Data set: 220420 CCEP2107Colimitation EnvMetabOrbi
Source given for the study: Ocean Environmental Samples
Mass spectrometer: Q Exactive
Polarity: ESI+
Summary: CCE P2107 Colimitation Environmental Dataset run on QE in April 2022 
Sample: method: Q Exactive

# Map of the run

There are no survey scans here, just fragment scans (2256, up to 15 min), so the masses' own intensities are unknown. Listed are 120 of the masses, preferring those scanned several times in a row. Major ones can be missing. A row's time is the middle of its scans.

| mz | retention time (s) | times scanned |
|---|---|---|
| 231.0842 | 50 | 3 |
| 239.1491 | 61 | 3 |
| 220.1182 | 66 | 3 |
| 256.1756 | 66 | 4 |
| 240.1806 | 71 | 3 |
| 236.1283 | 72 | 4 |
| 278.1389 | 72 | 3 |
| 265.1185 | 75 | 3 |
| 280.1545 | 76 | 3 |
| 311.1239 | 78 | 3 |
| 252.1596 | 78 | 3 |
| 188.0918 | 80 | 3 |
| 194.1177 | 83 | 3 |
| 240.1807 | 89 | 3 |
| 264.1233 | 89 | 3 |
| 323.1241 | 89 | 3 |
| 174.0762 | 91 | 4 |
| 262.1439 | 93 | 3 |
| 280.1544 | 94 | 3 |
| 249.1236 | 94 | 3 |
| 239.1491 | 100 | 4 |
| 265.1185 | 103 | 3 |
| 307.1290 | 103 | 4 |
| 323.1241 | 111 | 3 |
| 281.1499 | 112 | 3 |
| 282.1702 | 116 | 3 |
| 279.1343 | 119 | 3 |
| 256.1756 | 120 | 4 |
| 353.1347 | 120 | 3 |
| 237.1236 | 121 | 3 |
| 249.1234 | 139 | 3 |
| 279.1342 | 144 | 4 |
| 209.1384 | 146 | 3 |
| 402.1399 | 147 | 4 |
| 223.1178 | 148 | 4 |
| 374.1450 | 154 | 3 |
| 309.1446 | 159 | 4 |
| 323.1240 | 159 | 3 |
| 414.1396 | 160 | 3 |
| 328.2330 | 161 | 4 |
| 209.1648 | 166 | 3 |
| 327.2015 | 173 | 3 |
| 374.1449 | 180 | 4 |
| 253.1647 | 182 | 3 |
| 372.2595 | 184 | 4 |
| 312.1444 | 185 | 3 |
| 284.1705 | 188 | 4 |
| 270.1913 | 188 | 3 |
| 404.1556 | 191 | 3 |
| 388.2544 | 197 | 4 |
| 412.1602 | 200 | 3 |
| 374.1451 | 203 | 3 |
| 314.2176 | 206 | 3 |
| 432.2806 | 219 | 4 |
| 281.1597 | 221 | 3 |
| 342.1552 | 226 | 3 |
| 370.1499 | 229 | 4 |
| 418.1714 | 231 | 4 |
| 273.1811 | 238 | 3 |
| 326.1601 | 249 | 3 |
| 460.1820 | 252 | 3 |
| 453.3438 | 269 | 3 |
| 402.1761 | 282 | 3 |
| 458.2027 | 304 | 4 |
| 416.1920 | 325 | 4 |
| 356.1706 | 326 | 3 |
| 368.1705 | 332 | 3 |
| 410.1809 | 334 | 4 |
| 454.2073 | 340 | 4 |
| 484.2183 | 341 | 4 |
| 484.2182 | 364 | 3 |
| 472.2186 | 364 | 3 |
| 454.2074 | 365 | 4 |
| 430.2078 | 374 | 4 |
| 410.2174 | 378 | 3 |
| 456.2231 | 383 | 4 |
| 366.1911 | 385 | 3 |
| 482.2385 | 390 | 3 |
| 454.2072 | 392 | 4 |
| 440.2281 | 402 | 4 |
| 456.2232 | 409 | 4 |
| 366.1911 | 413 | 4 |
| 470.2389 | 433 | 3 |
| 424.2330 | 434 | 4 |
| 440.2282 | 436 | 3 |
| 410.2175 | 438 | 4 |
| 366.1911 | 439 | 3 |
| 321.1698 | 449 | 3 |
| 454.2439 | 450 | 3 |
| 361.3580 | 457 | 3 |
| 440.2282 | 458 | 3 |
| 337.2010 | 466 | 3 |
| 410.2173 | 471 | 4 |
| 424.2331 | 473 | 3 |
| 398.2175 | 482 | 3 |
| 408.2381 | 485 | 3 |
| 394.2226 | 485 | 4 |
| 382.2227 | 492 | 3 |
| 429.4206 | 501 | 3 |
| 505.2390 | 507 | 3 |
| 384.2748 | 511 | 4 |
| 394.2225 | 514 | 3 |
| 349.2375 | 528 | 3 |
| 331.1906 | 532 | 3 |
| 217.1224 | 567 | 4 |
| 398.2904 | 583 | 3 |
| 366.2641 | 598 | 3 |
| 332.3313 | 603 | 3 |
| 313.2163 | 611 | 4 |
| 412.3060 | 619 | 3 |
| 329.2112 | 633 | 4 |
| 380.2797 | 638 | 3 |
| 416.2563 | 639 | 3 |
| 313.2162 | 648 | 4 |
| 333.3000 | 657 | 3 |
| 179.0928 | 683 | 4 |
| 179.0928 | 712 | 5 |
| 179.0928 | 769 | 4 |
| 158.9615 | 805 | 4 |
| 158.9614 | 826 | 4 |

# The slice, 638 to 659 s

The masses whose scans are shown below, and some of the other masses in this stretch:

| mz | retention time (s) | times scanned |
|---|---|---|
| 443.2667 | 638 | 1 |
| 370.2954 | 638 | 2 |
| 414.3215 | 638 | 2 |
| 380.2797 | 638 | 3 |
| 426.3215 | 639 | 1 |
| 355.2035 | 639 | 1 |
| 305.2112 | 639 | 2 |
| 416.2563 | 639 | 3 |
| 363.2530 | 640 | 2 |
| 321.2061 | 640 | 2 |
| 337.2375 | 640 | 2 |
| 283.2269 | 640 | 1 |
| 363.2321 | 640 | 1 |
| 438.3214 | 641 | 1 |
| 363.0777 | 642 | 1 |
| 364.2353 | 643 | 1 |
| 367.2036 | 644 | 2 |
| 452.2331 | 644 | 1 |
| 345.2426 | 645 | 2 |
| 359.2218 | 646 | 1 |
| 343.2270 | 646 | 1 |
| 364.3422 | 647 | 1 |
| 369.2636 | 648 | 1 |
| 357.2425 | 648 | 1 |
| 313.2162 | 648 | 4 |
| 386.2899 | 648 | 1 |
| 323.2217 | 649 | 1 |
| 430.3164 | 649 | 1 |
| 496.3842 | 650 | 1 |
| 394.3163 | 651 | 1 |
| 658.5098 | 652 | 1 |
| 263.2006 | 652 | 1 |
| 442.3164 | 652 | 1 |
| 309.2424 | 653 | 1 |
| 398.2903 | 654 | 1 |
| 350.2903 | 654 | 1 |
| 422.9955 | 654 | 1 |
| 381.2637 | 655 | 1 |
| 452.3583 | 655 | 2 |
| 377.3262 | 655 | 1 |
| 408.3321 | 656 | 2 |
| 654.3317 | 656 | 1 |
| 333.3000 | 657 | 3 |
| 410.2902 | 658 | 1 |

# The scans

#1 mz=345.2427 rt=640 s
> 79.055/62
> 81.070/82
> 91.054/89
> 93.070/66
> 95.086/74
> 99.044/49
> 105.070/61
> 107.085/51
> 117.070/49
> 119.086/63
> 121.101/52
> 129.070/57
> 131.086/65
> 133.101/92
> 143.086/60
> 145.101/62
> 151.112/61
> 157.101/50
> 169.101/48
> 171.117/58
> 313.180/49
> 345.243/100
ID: Composition C22H33O3+; not identified further. (p = 0.99).
Fragment ions: 79.055: C6H7+; 81.070: C6H9+; 91.054: C7H7+; 93.070: C7H9+; 95.086: C7H11+; 99.044: C5H7O2+; 105.070: C8H9+; 107.085: C8H11+; 117.070: C9H9+; 119.086: C9H11+; 121.101: C9H13+; 129.070: C10H9+; 131.086: C10H11+; 133.101: C10H13+; 143.086: C11H11+; 145.101: C11H13+; 151.112: C10H15O+; 157.101: C12H13+; 169.101: C13H13+; 171.117: C13H15+; 345.243: C22H33O3+ precursor

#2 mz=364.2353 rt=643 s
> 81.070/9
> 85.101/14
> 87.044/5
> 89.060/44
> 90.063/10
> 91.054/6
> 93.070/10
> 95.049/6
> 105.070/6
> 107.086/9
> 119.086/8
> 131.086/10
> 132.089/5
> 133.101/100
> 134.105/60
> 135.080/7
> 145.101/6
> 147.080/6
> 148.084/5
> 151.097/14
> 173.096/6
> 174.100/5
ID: Small ions: 151.097 C6H15O4+, 145.101 C11H13+, 135.080 C9H11O+, 133.101 C10H13+, 131.086 C10H11+, 119.086 C9H11+, 107.086 C8H11+, 105.070 C8H9+, 95.049 C6H7O+, 93.070 C7H9+, 91.054 C7H7+, 89.060 C4H9O2+, 87.044 C4H7O2+, 85.101 C6H13+, 81.070 C6H9+. Often a marker: 89.060 (polyethylene glycol unit); isomers are possible.

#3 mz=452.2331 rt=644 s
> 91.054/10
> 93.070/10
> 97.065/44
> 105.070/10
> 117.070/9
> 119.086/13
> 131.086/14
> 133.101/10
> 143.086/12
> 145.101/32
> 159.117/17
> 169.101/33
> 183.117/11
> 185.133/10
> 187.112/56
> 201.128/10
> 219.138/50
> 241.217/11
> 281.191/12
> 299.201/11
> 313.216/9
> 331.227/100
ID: Small ions: 169.101 C13H13+, 159.117 C12H15+, 145.101 C11H13+, 143.086 C11H11+, 133.101 C10H13+, 131.086 C10H11+, 119.086 C9H11+, 117.070 C9H9+, 105.070 C8H9+, 97.065 C6H9O+, 93.070 C7H9+, 91.054 C7H7+. Ranked ion formulas (unconfirmed): C20H40NO6P2+ 0.11.

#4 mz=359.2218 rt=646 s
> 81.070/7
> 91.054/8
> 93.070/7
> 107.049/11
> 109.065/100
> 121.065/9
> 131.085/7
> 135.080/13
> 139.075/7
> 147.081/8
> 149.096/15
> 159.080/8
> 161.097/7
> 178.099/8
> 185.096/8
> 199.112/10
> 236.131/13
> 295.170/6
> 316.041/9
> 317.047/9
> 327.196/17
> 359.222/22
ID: C22H31O4+; most likely C22H30O4 as [M+H]+. No structure assigned. (p = 0.86).
Fragment ions: 81.070: C6H9+; 91.054: C7H7+; 93.070: C7H9+; 107.049: C7H7O+; 109.065: C7H9O+; 121.065: C8H9O+; 131.085: C10H11+; 135.080: C9H11O+; 139.075: C8H11O2+; 147.081: C10H11O+; 149.096: C10H13O+; 159.080: C11H11O+; 161.097: C11H13O+; 185.096: C13H13O+; 199.112: C14H15O+; 295.170: C20H23O2+; 327.196: C21H27O3+ (loss of CH4O); 359.222: C22H31O4+ precursor

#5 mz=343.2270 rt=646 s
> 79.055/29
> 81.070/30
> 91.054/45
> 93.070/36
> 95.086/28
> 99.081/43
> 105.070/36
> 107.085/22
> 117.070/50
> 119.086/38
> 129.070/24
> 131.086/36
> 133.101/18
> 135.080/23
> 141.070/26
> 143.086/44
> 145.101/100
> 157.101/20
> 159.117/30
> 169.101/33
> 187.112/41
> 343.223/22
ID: Composition C22H31O3+; not identified further. (p = 1.00).
Fragment ions: 79.055: C6H7+; 81.070: C6H9+; 91.054: C7H7+; 93.070: C7H9+; 95.086: C7H11+; 99.081: C6H11O+; 105.070: C8H9+; 107.085: C8H11+; 117.070: C9H9+; 119.086: C9H11+; 129.070: C10H9+; 131.086: C10H11+; 133.101: C10H13+; 135.080: C9H11O+; 141.070: C11H9+; 143.086: C11H11+; 145.101: C11H13+; 157.101: C12H13+; 159.117: C12H15+; 169.101: C13H13+; 187.112: C13H15O+

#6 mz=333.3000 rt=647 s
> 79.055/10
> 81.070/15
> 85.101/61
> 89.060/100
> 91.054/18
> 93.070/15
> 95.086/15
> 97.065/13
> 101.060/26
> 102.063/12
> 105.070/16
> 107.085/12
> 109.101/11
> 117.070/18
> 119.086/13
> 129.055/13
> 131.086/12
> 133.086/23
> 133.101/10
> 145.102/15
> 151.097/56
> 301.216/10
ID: C19H41O4+; most likely C19H40O4 as [M+H]+. No structure assigned. (p = 0.91). Likely class: Organooxygen compounds.
Ranked candidates for C19H40O4 [M+H]+: 0.51 2-[2-(2-tridecoxyethoxy)ethoxy]ethanol, CCCCCCCCCCCCCOCCOCCOCCO; 0.49 not listed
Fragment ions: 79.055: C6H7+; 81.070: C6H9+; 85.101: C6H13+; 91.054: C7H7+; 93.070: C7H9+; 95.086: C7H11+; 97.065: C6H9O+; 101.060: C5H9O2+; 105.070: C8H9+; 107.085: C8H11+; 109.101: C8H13+; 119.086: C9H11+; 133.101: C10H13+; 151.097: C6H15O4+

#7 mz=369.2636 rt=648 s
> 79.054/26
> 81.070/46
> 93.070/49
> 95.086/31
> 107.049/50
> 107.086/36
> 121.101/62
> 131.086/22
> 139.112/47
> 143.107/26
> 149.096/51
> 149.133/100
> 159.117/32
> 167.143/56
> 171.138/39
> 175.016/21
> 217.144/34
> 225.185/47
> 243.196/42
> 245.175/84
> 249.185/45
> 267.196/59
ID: Composition C21H37O5+; not identified further. (p = 0.97).
Fragment ions: 79.054: C6H7+; 81.070: C6H9+; 93.070: C7H9+; 95.086: C7H11+; 107.049: C7H7O+; 107.086: C8H11+; 121.101: C9H13+; 131.086: C10H11+; 139.112: C9H15O+; 143.107: C8H15O2+; 149.096: C10H13O+; 149.133: C11H17+; 159.117: C12H15+; 167.143: C11H19O+; 171.138: C10H19O2+; 217.144: C11H21O4+; 225.185: C14H25O2+; 243.196: C14H27O3+; 245.175: C13H25O4+; 249.185: C16H25O2+; 267.196: C16H27O3+

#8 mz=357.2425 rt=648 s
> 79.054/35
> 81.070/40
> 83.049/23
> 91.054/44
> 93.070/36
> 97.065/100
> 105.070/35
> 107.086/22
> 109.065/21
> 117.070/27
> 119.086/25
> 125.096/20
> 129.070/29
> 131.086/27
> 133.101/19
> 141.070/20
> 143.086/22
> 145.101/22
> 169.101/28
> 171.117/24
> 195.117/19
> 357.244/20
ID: Composition C23H33O3+; not identified further. (p = 1.00).
Fragment ions: 79.054: C6H7+; 81.070: C6H9+; 83.049: C5H7O+; 91.054: C7H7+; 93.070: C7H9+; 97.065: C6H9O+; 105.070: C8H9+; 107.086: C8H11+; 109.065: C7H9O+; 117.070: C9H9+; 119.086: C9H11+; 125.096: C8H13O+; 129.070: C10H9+; 131.086: C10H11+; 133.101: C10H13+; 141.070: C11H9+; 143.086: C11H11+; 145.101: C11H13+; 169.101: C13H13+; 171.117: C13H15+; 195.117: C15H15+; 357.244: C23H33O3+ precursor

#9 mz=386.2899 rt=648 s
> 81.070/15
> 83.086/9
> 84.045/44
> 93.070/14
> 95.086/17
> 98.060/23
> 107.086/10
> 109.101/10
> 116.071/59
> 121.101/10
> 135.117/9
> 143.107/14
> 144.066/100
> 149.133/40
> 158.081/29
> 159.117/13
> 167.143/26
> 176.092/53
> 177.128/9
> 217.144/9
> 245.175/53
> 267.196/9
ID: Tentative composition C21H40NO5+. (p = 0.59).
Fragment ions: 81.070: C6H9+; 83.086: C6H11+; 84.045: C4H6NO+; 93.070: C7H9+; 95.086: C7H11+; 98.060: C5H8NO+; 107.086: C8H11+; 109.101: C8H13+; 116.071: C5H10NO2+; 121.101: C9H13+; 135.117: C10H15+; 143.107: C8H15O2+; 144.066: C6H10NO3+; 149.133: C11H17+; 158.081: C7H12NO3+; 159.117: C12H15+; 167.143: C11H19O+; 176.092: C7H14NO4+; 177.128: C12H17O+; 217.144: C11H21O4+; 245.175: C13H25O4+; 267.196: C16H27O3+

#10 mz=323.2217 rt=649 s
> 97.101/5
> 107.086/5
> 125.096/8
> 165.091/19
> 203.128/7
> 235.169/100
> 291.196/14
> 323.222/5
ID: C19H31O4+; most likely C19H30O4 as [M+H]+. No structure assigned. (p = 0.87).
Fragment ions: 97.101: C7H13+; 107.086: C8H11+; 125.096: C8H13O+; 165.091: C10H13O2+; 203.128: C10H19O4+; 235.169: C15H23O2+ (loss of C4H8O2); 291.196: C18H27O3+ (loss of CH4O); 323.222: C19H31O4+ precursor

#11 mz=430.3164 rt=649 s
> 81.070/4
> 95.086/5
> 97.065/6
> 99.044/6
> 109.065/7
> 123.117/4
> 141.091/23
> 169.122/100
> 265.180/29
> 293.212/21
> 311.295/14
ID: Tentative composition C23H44NO6+. This ion alone may not settle the call. (p = 0.75).
Fragment ions: 81.070: C6H9+; 95.086: C7H11+; 97.065: C6H9O+; 99.044: C5H7O2+; 109.065: C7H9O+; 123.117: C9H15+; 141.091: C8H13O2+; 169.122: C10H17O2+; 311.295: C20H39O2+

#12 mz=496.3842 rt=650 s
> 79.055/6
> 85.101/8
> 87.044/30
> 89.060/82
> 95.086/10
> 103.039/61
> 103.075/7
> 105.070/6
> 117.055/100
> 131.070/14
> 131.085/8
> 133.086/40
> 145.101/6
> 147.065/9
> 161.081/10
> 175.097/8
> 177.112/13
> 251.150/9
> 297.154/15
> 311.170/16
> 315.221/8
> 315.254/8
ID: C25H54NO8+; most likely C25H50O8 as [M+NH4]+. No structure assigned. (p = 0.88).
Ranked candidates for C25H50O8 [M+NH4]+: 0.18 CCCCCCCCCCCCOCCOCCOCCOCCOCCOCC(=O)OC; 0.82 not listed
Fragment ions: 79.055: C6H7+; 85.101: C6H13+; 87.044: C4H7O2+; 89.060: C4H9O2+; 95.086: C7H11+; 103.039: C4H7O3+; 103.075: C5H11O2+; 105.070: C8H9+; 117.055: C5H9O3+; 131.070: C6H11O3+; 131.085: C10H11+; 133.086: C6H13O3+; 145.101: C11H13+; 147.065: C6H11O4+; 161.081: C7H13O4+; 175.097: C8H15O4+; 177.112: C8H17O4+; 251.150: C11H23O6+; 297.154: C12H25O8+; 311.170: C13H27O8+

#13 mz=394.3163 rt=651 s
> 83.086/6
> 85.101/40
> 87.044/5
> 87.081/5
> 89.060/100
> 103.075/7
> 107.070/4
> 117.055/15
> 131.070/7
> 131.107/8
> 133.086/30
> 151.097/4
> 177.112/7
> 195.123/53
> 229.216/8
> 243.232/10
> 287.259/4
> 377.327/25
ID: C20H44NO6+; most likely C20H40O6 as [M+NH4]+. No structure assigned. (p = 0.97). Likely class: Carboxylic acids and derivatives.
Fragment ions: 83.086: C6H11+; 85.101: C6H13+; 87.044: C4H7O2+; 87.081: C5H11O+; 89.060: C4H9O2+; 103.075: C5H11O2+; 107.070: C4H11O3+; 117.055: C5H9O3+; 131.070: C6H11O3+; 131.107: C7H15O2+; 133.086: C6H13O3+; 151.097: C6H15O4+; 177.112: C8H17O4+; 195.123: C8H19O5+; 229.216: C14H29O2+; 243.232: C15H31O2+; 287.259: C17H35O3+

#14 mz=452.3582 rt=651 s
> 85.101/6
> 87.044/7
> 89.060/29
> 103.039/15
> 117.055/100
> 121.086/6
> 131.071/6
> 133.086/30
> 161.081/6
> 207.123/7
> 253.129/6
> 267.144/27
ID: C23H50NO7+; most likely C23H46O7 as [M+NH4]+. No structure assigned. (p = 0.95).
Ranked candidates for C23H46O7 [M+NH4]+: 0.18 CCCCCCCCCCCCOCCOCCOCCOCCOCC(=O)OC; 0.82 not listed
Fragment ions: 85.101: C6H13+; 87.044: C4H7O2+; 89.060: C4H9O2+; 103.039: C4H7O3+; 117.055: C5H9O3+; 121.086: C5H13O3+; 131.071: C6H11O3+; 133.086: C6H13O3+; 161.081: C7H13O4+; 207.123: C9H19O5+; 253.129: C10H21O7+; 267.144: C11H23O7+

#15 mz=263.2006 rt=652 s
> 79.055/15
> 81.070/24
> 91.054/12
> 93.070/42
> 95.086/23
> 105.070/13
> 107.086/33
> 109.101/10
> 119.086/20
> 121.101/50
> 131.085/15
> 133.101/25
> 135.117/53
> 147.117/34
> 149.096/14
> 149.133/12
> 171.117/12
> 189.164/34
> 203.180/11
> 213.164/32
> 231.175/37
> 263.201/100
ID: Composition C17H27O2+; not identified further. (p = 1.00).
Fragment ions: 79.055: C6H7+; 81.070: C6H9+; 91.054: C7H7+; 93.070: C7H9+; 95.086: C7H11+; 105.070: C8H9+; 107.086: C8H11+; 109.101: C8H13+; 119.086: C9H11+; 121.101: C9H13+; 131.085: C10H11+; 133.101: C10H13+; 135.117: C10H15+; 147.117: C11H15+; 149.096: C10H13O+; 149.133: C11H17+; 189.164: C14H21+ (loss of C3H6O2); 203.180: C15H23+ (loss of C2H4O2); 213.164: C16H21+; 231.175: C16H23O+ (loss of CH4O); 263.201: C17H27O2+ precursor

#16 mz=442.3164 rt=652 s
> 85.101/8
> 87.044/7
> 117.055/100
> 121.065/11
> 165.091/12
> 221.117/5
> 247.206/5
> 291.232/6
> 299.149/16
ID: Composition C24H44NO6+; not identified further. (p = 1.00). Likely class: Phenol ethers.
Fragment ions: 85.101: C6H13+; 87.044: C4H7O2+; 117.055: C5H9O3+; 121.065: C8H9O+; 165.091: C10H13O2+; 221.117: C13H17O3+; 247.206: C17H27O+; 291.232: C19H31O2+; 299.149: C15H23O6+

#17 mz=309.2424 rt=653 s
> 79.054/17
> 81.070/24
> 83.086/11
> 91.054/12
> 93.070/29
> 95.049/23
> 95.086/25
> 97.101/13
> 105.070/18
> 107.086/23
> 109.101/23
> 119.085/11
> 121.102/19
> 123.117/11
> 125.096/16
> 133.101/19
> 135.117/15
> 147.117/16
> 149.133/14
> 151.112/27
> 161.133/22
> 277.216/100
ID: Probably FA 18:3;O methyl ester, C19H32O3, as [M+H]+. (p = 0.75).
Fragment ions: 79.054: C6H7+; 81.070: C6H9+; 83.086: C6H11+; 91.054: C7H7+; 93.070: C7H9+; 95.049: C6H7O+; 95.086: C7H11+; 97.101: C7H13+; 105.070: C8H9+; 107.086: C8H11+; 109.101: C8H13+; 119.085: C9H11+; 121.102: C9H13+; 123.117: C9H15+; 125.096: C8H13O+; 133.101: C10H13+; 135.117: C10H15+; 147.117: C11H15+; 149.133: C11H17+; 151.112: C10H15O+; 161.133: C12H17+; 277.216: C18H29O2+ (loss of CH4O)

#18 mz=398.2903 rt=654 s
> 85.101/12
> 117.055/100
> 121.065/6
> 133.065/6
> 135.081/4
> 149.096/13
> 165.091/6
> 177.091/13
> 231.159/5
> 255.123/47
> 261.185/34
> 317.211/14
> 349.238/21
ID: C22H40NO5+; most likely C22H36O5 as [M+NH4]+. No structure assigned. (p = 0.95).
Fragment ions: 85.101: C6H13+; 117.055: C5H9O3+; 121.065: C8H9O+; 133.065: C9H9O+; 135.081: C9H11O+; 149.096: C10H13O+; 165.091: C10H13O2+; 177.091: C11H13O2+; 231.159: C12H23O4+; 255.123: C13H19O5+; 317.211: C20H29O3+; 349.238: C21H33O4+

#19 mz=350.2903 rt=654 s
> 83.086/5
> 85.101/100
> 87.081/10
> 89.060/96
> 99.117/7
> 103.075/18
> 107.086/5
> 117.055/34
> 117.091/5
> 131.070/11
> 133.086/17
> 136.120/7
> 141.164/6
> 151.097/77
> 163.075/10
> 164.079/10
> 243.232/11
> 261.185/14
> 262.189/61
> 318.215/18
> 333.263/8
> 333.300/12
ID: C18H40NO5+; most likely C18H36O5 as [M+NH4]+. No structure assigned. (p = 0.93).
Fragment ions: 83.086: C6H11+; 85.101: C6H13+; 87.081: C5H11O+; 99.117: C7H15+; 103.075: C5H11O2+; 107.086: C8H11+; 117.055: C5H9O3+; 117.091: C6H13O2+; 131.070: C6H11O3+; 141.164: C10H21+; 151.097: C6H15O4+; 243.232: C15H31O2+; 333.263: C18H37O5+ (loss of NH3)

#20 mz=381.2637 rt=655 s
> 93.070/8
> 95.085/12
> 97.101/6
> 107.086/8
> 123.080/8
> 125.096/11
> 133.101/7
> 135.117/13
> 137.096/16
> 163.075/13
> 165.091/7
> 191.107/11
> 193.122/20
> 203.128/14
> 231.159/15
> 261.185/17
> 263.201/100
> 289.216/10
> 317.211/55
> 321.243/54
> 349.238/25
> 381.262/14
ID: Composition C22H37O5+; not identified further. (p = 0.91).
Fragment ions: 93.070: C7H9+; 95.085: C7H11+; 97.101: C7H13+; 107.086: C8H11+; 123.080: C8H11O+; 125.096: C8H13O+; 133.101: C10H13+; 135.117: C10H15+; 137.096: C9H13O+; 163.075: C10H11O2+; 165.091: C10H13O2+; 191.107: C12H15O2+; 193.122: C12H17O2+; 203.128: C10H19O4+; 231.159: C12H23O4+; 261.185: C17H25O2+; 263.201: C17H27O2+; 289.216: C19H29O2+ (loss of C3H8O3); 317.211: C20H29O3+; 321.243: C20H33O3+ (loss of C2H4O2); 349.238: C21H33O4+ (loss of CH4O); 381.262: C22H37O5+ precursor

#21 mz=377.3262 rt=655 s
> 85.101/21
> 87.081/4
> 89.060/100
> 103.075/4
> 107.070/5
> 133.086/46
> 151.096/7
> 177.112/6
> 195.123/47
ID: C21H45O5+; most likely C21H44O5 as [M+H]+. No structure assigned. (p = 0.98). Likely class: Organooxygen compounds.
Ranked candidates for C21H44O5 [M+H]+: 0.43 2-[2-[2-(2-tridecoxyethoxy)ethoxy]ethoxy]ethanol, CCCCCCCCCCCCCOCCOCCOCCOCCO; 0.05 2-[2-[2-[2-(11-methyldodecoxy)ethoxy]ethoxy]ethoxy]ethanol, CC(C)CCCCCCCCCCOCCOCCOCCOCCO; 0.52 not listed
Fragment ions: 85.101: C6H13+; 87.081: C5H11O+; 103.075: C5H11O2+; 107.070: C4H11O3+; 151.096: C6H15O4+; 195.123: C8H19O5+

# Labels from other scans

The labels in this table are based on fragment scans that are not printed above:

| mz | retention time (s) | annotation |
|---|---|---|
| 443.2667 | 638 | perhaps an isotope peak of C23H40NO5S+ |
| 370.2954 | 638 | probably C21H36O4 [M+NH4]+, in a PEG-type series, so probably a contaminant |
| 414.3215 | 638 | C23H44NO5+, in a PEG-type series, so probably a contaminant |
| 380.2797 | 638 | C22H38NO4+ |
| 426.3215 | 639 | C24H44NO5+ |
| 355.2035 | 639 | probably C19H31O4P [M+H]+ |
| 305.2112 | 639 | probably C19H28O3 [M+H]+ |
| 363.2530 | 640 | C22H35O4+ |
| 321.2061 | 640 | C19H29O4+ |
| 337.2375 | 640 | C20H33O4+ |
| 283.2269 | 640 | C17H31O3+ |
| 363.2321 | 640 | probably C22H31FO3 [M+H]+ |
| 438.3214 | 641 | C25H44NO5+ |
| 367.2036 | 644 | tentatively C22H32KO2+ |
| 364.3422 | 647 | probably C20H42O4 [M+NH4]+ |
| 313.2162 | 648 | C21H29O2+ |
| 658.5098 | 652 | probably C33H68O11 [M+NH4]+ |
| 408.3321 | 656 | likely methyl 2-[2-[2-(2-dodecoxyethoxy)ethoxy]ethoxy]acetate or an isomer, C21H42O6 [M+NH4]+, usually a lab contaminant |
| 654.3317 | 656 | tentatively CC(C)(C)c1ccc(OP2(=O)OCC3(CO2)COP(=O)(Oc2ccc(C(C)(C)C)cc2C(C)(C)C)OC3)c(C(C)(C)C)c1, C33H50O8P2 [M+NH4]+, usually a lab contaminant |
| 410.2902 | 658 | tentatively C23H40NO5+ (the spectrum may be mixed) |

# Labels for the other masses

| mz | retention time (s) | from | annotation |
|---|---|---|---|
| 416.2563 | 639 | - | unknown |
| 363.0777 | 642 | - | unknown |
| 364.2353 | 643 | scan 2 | unknown |
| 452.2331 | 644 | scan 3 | unknown |
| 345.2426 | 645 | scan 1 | C22H33O3+ |
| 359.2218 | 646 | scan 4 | probably C22H30O4 [M+H]+ |
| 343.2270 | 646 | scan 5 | C22H31O3+ |
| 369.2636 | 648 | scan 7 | C21H37O5+ |
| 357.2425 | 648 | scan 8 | C23H33O3+ |
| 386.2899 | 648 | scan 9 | tentatively C21H40NO5+ |
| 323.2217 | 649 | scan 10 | probably C19H30O4 [M+H]+ |
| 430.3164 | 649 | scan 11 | tentatively C23H44NO6+ |
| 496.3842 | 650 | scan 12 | probably C25H50O8 [M+NH4]+ |
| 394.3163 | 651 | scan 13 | probably C20H40O6 [M+NH4]+ |
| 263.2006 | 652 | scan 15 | C17H27O2+ |
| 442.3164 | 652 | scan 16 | C24H44NO6+ |
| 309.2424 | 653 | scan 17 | likely FA 18:3;O methyl ester, C19H32O3 [M+H]+ |
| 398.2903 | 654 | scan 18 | probably C22H36O5 [M+NH4]+ |
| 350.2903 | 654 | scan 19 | probably C18H36O5 [M+NH4]+ |
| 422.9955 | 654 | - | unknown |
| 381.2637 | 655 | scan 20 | C22H37O5+ |
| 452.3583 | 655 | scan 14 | probably C23H46O7 [M+NH4]+ |
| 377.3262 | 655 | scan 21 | probably C21H44O5 [M+H]+ |
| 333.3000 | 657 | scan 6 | probably C19H40O4 [M+H]+ |